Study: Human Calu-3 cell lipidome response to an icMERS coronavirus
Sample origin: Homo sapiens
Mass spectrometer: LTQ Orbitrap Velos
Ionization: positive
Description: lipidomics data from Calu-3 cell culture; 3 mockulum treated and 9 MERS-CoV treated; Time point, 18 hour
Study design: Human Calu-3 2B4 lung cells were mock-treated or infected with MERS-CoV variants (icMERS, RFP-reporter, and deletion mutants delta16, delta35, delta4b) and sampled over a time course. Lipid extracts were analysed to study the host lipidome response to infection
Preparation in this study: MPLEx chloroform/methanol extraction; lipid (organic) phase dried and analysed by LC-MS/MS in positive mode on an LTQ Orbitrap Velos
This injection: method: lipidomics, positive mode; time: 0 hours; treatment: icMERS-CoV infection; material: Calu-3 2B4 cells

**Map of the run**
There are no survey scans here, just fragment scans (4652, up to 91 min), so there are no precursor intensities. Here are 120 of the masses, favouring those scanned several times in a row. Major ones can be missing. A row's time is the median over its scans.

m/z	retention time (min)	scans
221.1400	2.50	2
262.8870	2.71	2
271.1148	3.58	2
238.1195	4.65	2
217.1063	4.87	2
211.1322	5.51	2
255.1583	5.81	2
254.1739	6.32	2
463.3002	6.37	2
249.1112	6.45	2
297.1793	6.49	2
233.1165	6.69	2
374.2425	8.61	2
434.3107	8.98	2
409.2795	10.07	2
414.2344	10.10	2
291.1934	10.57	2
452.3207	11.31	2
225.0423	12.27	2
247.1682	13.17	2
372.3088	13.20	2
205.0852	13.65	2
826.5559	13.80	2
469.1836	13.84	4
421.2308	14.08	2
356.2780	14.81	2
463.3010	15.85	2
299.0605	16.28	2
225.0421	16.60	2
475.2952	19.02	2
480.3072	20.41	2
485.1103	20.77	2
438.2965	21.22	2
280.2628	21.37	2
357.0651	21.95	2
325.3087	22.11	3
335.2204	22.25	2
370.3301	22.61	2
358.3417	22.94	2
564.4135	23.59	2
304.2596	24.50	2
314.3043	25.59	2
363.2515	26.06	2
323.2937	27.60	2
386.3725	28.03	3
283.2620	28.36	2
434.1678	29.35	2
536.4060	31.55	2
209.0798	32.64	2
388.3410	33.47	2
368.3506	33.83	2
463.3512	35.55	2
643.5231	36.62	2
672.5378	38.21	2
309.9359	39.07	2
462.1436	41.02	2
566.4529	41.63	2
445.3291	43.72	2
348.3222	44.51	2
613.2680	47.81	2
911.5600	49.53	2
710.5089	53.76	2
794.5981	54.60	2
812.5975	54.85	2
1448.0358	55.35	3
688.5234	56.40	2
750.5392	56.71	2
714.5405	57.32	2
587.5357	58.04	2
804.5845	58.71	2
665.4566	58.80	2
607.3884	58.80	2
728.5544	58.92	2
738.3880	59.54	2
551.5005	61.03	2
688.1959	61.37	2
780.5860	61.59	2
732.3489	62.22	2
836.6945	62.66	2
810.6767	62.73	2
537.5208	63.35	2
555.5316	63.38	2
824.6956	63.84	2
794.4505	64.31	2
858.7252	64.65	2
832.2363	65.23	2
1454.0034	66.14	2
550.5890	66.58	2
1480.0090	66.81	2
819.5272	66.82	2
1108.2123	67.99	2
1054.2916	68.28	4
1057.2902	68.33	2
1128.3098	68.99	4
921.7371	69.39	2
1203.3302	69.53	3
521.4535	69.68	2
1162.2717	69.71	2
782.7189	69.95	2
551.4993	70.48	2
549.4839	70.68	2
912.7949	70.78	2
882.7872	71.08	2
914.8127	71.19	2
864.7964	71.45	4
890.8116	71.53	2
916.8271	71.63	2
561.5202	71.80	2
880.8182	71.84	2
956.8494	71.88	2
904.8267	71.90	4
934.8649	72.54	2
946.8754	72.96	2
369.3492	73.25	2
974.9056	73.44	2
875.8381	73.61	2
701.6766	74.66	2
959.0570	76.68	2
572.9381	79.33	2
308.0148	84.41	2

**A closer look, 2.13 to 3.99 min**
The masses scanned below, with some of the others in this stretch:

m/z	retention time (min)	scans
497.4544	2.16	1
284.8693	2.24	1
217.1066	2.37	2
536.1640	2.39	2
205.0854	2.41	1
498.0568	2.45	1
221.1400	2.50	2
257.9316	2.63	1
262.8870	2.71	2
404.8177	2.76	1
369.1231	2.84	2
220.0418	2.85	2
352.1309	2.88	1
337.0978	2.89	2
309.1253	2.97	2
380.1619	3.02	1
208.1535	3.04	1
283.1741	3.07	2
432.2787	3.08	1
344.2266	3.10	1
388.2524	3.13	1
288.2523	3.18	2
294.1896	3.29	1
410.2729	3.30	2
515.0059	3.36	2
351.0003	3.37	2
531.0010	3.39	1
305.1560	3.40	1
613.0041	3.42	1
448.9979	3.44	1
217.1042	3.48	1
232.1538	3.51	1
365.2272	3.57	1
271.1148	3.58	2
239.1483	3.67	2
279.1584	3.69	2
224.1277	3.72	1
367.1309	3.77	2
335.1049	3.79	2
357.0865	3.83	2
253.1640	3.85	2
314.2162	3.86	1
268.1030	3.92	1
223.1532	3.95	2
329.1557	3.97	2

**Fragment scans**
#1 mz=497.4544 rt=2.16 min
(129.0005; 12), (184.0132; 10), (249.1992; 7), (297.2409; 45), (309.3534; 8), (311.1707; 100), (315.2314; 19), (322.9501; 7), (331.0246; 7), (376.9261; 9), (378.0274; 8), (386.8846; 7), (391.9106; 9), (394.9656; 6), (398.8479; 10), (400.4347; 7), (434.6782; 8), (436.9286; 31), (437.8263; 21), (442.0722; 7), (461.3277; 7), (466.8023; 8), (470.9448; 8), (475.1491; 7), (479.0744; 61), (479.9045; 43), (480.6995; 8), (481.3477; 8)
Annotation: Best ion formula, uncertain: C31H61O4+. A better scan would help confirm this. Much of the strong signal is not assigned to this ion.

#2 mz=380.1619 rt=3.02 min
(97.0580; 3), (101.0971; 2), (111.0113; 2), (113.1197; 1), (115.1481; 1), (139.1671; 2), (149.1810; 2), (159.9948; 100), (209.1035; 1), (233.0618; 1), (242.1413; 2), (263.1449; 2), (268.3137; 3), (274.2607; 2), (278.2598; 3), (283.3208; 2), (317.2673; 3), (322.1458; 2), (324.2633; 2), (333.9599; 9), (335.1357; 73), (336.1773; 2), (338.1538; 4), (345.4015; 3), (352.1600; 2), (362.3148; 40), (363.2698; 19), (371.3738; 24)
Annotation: Best ion formula, uncertain: C18H26N3O4S+. A better scan would help confirm this. Much of the strong signal is not assigned to this ion.

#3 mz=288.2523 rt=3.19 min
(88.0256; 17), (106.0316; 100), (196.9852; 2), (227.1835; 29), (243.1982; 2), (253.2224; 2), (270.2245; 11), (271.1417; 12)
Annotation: The ion is C16H34NO3+. A better scan would help confirm this. Much of the strong signal is not assigned to this ion.

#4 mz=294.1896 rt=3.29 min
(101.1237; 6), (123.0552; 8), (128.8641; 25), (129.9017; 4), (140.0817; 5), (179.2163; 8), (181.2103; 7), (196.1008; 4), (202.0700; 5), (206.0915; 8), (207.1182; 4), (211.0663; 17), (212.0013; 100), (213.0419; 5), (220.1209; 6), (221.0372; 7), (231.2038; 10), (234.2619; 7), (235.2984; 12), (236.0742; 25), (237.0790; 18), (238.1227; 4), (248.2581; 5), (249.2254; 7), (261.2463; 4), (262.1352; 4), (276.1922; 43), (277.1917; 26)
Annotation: Best ion formula, uncertain: C13H28NO6+. A better scan would help confirm this. Much of the strong signal is not assigned to this ion.

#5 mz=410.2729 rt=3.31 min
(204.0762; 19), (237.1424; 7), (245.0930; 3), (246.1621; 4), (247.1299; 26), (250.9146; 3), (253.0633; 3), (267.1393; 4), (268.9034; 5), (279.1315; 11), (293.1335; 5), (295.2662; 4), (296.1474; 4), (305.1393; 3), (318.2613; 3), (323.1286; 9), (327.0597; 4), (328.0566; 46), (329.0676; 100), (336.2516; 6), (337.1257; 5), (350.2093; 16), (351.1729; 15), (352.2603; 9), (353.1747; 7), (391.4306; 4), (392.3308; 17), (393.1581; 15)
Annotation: Best ion formula, uncertain: C19H40NO8+. A better scan would help confirm this. Much of the strong signal is not assigned to this ion.

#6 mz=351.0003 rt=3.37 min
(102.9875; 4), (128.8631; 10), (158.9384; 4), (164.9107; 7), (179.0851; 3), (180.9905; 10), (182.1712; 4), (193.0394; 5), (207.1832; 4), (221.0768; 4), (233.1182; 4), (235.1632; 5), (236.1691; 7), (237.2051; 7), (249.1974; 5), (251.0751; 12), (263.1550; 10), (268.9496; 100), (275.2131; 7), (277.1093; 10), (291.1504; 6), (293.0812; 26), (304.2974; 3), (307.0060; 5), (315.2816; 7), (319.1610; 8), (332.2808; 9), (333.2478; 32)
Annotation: Reads as salt cluster ion (C8H12O8Na5+). A better scan would help confirm this.

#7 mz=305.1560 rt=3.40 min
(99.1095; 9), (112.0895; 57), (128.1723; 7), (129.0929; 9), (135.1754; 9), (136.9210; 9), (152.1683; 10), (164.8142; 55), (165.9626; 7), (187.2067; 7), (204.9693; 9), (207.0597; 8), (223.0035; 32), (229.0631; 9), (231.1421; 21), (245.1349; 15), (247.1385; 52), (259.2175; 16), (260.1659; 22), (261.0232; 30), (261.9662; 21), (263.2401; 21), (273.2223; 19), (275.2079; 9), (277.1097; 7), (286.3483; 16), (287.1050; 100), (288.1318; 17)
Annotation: Best ion formula, uncertain: C12H26NaO7+. This ion alone may not settle the call. Much of the strong signal is not assigned to this ion.

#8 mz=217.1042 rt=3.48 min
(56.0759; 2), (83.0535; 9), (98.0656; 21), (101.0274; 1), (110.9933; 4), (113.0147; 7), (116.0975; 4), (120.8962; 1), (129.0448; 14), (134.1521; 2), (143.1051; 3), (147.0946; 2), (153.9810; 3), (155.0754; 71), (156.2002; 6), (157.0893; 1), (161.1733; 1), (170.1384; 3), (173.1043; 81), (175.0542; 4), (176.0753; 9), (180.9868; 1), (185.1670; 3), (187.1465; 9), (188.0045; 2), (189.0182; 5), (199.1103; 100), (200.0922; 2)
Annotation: The ion is C9H14N4NaO+. A better scan would help confirm this. Much of the strong signal is not assigned to this ion.

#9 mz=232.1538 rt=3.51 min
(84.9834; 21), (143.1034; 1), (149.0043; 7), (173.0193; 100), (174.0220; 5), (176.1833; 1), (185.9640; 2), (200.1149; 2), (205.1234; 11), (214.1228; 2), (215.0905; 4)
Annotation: Best ion formula, uncertain: C11H22NO4+. A better scan would help confirm this. Much of the strong signal is not assigned to this ion.

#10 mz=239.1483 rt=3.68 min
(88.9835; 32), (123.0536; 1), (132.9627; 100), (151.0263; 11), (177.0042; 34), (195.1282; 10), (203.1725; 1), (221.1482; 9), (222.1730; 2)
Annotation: The ion is C10H23O6+. A better scan would help confirm this. Much of the strong signal is not assigned to this ion.

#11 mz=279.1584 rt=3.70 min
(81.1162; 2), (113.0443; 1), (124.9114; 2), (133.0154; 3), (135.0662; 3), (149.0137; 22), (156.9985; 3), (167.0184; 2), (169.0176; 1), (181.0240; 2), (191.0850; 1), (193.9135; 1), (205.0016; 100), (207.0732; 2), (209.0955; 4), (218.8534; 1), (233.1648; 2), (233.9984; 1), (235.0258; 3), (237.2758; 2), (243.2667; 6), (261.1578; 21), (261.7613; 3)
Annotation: Best ion formula, uncertain: C16H23O4+. A better scan would help confirm this. Much of the strong signal is not assigned to this ion.

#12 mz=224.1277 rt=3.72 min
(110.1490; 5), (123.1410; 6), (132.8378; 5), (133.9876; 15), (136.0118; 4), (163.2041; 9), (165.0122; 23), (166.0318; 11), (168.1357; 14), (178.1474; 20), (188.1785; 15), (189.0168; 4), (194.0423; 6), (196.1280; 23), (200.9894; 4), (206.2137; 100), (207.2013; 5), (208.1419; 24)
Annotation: Best ion formula, uncertain: C12H18NO3+. A better scan would help confirm this. Much of the strong signal is not assigned to this ion.

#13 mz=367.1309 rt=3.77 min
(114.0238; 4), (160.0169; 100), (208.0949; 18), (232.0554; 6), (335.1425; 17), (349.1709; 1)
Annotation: [M+H]+ of C17H22N2O5S; best candidate, uncertain: COC(=O)C(NC(=O)Cc1ccccc1)C1NC(C(=O)O)C(C)(C)S1. A better scan would help confirm this.
Ranked candidates for C17H22N2O5S [M+H]+:
- 0.67 COC(=O)C(NC(=O)Cc1ccccc1)C1NC(C(=O)O)C(C)(C)S1
- 0.33 something else

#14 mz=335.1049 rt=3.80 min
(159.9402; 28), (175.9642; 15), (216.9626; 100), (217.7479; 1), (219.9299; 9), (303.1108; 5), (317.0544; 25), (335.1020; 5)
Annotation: The ion is C16H19N2O4S+. A better scan would help confirm this. Much of the strong signal is not assigned to this ion.

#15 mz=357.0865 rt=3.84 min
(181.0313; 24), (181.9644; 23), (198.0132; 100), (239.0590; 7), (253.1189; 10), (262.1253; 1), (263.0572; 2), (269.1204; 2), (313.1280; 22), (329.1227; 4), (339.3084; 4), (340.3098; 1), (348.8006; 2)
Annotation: Likely Penicillin G, CC1(C)SC2C(NC(=O)Cc3ccccc3)C(=O)N2C1C(=O)O or a close isomer (C16H18N2O4S, [M+Na]+). Class: Peptidomimetics. A better scan would help confirm this.
Peaks:
- 181.0313 = C9H9O2S+
- 181.9644 = C5H3NaO4S+•

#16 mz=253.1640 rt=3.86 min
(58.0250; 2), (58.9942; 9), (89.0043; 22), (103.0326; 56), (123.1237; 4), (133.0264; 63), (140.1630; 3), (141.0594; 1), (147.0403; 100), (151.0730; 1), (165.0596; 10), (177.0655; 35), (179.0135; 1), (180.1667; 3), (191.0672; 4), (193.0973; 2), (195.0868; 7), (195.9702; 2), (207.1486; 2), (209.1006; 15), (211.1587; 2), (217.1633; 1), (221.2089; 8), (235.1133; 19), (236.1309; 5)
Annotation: The ion is C11H25O6+. A better scan would help confirm this. Much of the strong signal is not assigned to this ion.

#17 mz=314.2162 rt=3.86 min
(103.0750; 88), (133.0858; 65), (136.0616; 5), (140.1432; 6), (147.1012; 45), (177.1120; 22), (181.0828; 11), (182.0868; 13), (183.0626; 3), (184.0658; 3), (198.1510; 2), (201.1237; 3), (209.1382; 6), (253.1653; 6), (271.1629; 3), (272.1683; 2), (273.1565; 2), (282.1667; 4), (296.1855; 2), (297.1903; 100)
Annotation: [M+NH4]+ of C13H28O7; best candidate, uncertain: hexaethylene glycol monomethyl ether, COCCOCCOCCOCCOCCOCCO.
Ranked candidates for C13H28O7 [M+NH4]+:
- 0.67 hexaethylene glycol monomethyl ether, COCCOCCOCCOCCOCCOCCO
- 0.33 something else
Peaks:
- 103.0750 = C5H11O2+
- 133.0858 = C6H13O3+
- 147.1012 = C7H15O3+
- 209.1382 = C9H21O5+
- 253.1653 = C11H25O6+ loss of C2H7NO
- 297.1903 = C13H29O7+ loss of NH3

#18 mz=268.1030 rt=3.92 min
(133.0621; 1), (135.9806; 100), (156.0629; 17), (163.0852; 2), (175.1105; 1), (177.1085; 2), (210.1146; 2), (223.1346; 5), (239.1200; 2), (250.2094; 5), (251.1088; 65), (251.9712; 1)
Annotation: The ion is C10H14N5O4+. A better scan would help confirm this.

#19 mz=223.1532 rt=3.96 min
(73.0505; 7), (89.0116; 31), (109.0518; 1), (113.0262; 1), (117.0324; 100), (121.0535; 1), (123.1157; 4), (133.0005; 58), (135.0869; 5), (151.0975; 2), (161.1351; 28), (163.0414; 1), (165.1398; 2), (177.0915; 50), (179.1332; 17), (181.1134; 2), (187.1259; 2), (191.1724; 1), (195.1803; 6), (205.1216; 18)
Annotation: The ion is C10H23O5+. A better scan would help confirm this. Much of the strong signal is not assigned to this ion.

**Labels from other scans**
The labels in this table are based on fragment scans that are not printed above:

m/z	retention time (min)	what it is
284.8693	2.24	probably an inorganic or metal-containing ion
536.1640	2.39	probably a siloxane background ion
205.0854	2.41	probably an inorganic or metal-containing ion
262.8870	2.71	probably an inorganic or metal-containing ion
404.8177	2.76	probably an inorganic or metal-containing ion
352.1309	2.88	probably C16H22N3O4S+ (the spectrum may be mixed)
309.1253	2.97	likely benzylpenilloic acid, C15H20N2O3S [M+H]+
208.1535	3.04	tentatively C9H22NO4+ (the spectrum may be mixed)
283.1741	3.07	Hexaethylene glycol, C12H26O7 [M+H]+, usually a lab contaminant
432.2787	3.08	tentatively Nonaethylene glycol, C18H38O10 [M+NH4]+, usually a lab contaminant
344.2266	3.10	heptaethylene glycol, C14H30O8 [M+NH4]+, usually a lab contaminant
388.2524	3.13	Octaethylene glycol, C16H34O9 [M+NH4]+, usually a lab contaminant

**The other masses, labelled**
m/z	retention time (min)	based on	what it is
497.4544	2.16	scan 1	tentatively C31H61O4+ (the spectrum may be mixed)
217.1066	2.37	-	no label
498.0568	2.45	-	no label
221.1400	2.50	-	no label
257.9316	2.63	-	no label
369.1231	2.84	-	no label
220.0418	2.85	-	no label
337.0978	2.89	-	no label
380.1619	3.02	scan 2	tentatively C18H26N3O4S+ (the spectrum may be mixed)
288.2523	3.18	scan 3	probably C16H34NO3+ (the spectrum may be mixed)
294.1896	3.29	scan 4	tentatively C13H28NO6+ (the spectrum may be mixed)
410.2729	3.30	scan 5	tentatively C19H40NO8+ (the spectrum may be mixed)
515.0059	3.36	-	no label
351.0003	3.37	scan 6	probably a salt cluster ion
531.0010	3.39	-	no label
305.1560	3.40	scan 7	tentatively C12H26NaO7+ (the spectrum may be mixed)
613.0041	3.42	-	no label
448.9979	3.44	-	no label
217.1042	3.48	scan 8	probably C9H14N4NaO+ (the spectrum may be mixed)
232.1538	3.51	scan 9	tentatively C11H22NO4+ (the spectrum may be mixed)
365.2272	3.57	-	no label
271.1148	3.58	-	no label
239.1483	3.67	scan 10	probably C10H23O6+ (the spectrum may be mixed)
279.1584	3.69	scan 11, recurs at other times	tentatively C16H23O4+ (the spectrum may be mixed) (perhaps background, or a peak's tail)
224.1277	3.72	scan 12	tentatively C12H18NO3+ (the spectrum may be mixed)
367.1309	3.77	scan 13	tentatively COC(=O)C(NC(=O)Cc1ccccc1)C1NC(C(=O)O)C(C)(C)S1, C17H22N2O5S [M+H]+
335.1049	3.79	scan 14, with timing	probably [M+H]+ of the molecule that gives 357.0865 (likely Penicillin G or an isomer)
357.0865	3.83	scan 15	likely Penicillin G or an isomer, C16H18N2O4S [M+Na]+
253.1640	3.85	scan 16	probably C11H25O6+ (the spectrum may be mixed)
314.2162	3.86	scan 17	tentatively hexaethylene glycol monomethyl ether, C13H28O7 [M+NH4]+, usually a lab contaminant
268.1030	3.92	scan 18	probably C10H14N5O4+
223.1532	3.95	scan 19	probably C10H23O5+ (the spectrum may be mixed)
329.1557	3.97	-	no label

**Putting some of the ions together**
- At 3.83 min, 2 masses probably come from one molecule, likely Penicillin G or an isomer (C16H18N2O4S): 357.0865 [M+Na]+ and 335.1049 [M+H]+.